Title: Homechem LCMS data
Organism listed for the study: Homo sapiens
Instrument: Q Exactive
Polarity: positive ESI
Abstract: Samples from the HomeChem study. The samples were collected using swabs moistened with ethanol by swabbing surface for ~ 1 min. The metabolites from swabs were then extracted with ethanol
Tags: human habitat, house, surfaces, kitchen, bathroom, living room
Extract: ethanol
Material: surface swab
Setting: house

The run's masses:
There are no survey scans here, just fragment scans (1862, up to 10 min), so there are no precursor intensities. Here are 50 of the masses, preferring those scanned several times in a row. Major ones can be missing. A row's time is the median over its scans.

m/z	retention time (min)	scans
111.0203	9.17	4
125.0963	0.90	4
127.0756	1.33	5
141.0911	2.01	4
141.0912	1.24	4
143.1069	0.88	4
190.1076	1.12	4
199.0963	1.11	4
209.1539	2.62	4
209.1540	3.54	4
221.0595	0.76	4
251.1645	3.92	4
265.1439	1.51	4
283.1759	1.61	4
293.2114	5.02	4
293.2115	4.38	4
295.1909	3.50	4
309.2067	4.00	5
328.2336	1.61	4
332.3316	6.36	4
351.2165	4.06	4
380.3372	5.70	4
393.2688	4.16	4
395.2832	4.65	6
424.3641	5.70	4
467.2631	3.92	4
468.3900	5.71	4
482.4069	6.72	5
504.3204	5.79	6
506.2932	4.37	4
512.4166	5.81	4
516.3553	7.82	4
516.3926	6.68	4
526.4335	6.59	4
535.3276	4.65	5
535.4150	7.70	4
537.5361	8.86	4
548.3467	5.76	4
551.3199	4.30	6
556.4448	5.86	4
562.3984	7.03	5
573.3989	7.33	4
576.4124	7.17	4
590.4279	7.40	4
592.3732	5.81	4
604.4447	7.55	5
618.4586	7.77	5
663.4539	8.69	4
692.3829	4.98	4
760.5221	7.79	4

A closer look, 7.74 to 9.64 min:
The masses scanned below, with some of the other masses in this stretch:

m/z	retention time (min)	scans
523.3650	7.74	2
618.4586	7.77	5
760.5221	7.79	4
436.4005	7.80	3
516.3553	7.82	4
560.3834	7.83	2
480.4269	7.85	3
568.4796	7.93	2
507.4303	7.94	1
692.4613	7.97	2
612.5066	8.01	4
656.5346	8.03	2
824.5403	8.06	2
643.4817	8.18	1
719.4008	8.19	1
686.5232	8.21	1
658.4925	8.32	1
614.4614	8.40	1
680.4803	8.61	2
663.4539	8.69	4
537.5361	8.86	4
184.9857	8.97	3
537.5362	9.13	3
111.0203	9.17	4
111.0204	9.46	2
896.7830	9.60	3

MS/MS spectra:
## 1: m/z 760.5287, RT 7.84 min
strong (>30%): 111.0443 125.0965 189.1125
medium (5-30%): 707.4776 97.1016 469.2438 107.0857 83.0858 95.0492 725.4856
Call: Low-mass fragments fit 125.0965 C8H13O+, 111.0443 C6H7O2+, 107.0857 C8H11+, 97.1016 C7H13+, 95.0492 C6H7O+, 83.0858 C6H11+.

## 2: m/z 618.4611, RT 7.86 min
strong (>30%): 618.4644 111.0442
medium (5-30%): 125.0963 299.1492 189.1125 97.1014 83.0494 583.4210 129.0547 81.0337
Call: Low-mass fragments fit 129.0547 C6H9O3+, 125.0963 C8H13O+, 111.0442 C6H7O2+, 97.1014 C7H13+, 83.0494 C5H7O+, 81.0337 C5H5O+. Candidate ion formulas, none certain: C33H64NO9+, score 0.14.

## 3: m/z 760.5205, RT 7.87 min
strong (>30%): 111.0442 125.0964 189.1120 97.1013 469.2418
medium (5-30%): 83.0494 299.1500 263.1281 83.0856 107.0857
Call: Likely formula C40H70O12 ([M+NH4]+, ion C40H74NO12+).
Peaks: m/z 83.0494 C5H7O+; m/z 83.0856 C6H11+; m/z 97.1013 C7H13+; m/z 107.0857 C8H11+; m/z 111.0442 C6H7O2+; m/z 125.0964 C8H13O+; m/z 189.1120 C9H17O4+; m/z 263.1281 C15H19O4+; m/z 299.1500 C15H23O6+

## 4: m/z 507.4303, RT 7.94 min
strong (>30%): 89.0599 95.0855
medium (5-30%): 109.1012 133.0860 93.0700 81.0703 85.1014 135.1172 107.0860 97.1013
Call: Low-mass fragments fit 135.1172 C10H15+, 133.0860 C6H13O3+, 109.1012 C8H13+, 107.0860 C8H11+, 97.1013 C7H13+, 95.0855 C7H11+, 93.0700 C7H9+, 89.0599 C4H9O2+, 85.1014 C6H13+, 81.0703 C6H9+. Often a marker: 133.0860 (polyethylene glycol unit), 89.0599 (polyethylene glycol unit); isomers are possible.

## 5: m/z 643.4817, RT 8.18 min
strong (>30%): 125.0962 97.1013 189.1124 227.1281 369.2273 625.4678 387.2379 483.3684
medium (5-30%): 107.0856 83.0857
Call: Likely formula C36H66O9 ([M+H]+, ion C36H67O9+).
Peaks: m/z 83.0857 C6H11+; m/z 97.1013 C7H13+; m/z 107.0856 C8H11+; m/z 125.0962 C8H13O+; m/z 189.1124 C9H17O4+; m/z 227.1281 C12H19O4+; m/z 369.2273 C20H33O6+; m/z 387.2379 C20H35O7+; m/z 483.3684 C28H51O6+; m/z 625.4678 C36H65O8+ loss of H2O

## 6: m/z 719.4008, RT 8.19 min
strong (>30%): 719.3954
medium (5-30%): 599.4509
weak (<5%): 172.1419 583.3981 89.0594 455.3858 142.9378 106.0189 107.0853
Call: Low-mass fragments fit 107.0853 C8H11+, 89.0594 C4H9O2+.

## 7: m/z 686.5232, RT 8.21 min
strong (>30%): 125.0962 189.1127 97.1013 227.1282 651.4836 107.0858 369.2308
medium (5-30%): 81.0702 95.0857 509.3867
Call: Composition C38H72NO9+; not identified further.
Peaks: m/z 81.0702 C6H9+; m/z 95.0857 C7H11+; m/z 97.1013 C7H13+; m/z 107.0858 C8H11+; m/z 125.0962 C8H13O+; m/z 189.1127 C9H17O4+; m/z 227.1282 C12H19O4+; m/z 369.2308 C23H31NO3+•; m/z 651.4836 C38H67O8+ loss of H2O + NH3

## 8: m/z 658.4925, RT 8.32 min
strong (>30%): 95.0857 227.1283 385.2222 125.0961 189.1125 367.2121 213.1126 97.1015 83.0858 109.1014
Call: Best ion formula, uncertain: C36H68NO9+.
Peaks: m/z 83.0858 C6H11+; m/z 95.0857 C7H11+; m/z 97.1015 C7H13+; m/z 109.1014 C8H13+; m/z 125.0961 C8H13O+; m/z 189.1125 C9H17O4+; m/z 213.1126 C11H17O4+; m/z 227.1283 C12H19O4+; m/z 385.2222 C20H33O7+

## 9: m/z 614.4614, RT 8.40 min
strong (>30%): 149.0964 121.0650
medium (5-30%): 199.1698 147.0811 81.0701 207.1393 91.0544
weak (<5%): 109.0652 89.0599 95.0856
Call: Low-mass fragments fit 149.0964 C10H13O+, 121.0650 C8H9O+, 91.0544 C7H7+, 81.0701 C6H9+. Candidate ion formulas, none certain: C34H64NO8+, score 0.18.

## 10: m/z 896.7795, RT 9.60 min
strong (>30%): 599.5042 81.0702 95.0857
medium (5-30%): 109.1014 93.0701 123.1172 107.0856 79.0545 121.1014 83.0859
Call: Low-mass fragments fit 123.1172 C9H15+, 121.1014 C9H13+, 109.1014 C8H13+, 107.0856 C8H11+, 95.0857 C7H11+, 93.0701 C7H9+, 83.0859 C6H11+, 81.0702 C6H9+, 79.0545 C6H7+.

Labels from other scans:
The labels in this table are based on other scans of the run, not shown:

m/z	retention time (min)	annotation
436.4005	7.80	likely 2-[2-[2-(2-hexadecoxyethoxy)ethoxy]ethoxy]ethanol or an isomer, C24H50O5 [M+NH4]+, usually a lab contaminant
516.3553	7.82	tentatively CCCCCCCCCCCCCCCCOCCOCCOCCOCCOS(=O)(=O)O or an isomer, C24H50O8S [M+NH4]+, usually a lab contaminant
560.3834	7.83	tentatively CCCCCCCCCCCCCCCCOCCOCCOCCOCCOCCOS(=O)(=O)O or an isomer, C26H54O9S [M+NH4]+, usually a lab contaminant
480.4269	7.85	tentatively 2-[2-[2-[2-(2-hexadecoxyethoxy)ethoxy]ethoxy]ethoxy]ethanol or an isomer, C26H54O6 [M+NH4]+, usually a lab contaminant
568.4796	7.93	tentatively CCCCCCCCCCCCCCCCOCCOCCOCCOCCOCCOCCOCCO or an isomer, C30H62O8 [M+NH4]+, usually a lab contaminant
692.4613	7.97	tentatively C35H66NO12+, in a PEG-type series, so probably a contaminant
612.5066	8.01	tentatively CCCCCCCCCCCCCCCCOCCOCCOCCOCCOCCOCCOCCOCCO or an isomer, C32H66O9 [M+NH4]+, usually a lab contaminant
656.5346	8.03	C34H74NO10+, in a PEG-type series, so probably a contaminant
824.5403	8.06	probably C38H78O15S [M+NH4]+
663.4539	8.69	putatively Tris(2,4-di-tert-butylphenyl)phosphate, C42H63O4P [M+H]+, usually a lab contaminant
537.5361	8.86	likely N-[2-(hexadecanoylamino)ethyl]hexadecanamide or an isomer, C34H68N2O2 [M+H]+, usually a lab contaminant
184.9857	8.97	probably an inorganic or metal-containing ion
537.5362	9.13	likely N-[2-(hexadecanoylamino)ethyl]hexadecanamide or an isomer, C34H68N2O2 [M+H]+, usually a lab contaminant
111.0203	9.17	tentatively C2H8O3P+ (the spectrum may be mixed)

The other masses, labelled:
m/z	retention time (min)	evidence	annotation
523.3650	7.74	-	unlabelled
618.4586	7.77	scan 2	unlabelled
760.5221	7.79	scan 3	probably C40H70O12 [M+NH4]+
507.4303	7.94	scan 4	unlabelled
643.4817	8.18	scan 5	probably C36H66O9 [M+H]+
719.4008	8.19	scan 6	unlabelled
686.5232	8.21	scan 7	C38H72NO9+
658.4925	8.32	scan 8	tentatively C36H68NO9+
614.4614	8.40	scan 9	unlabelled
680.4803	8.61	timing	probably [M+NH4]+ of the molecule that gives 663.4539 (putatively Tris(2,4-di-tert-butylphenyl)phosphate), usually a lab contaminant
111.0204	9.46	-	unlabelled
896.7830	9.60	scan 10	unlabelled

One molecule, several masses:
- At 8.69 min, 2 masses probably come from one molecule, putatively Tris(2,4-di-tert-butylphenyl)phosphate (C42H63O4P), usually a lab contaminant: 663.4539 [M+H]+ and 680.4803 [M+NH4]+.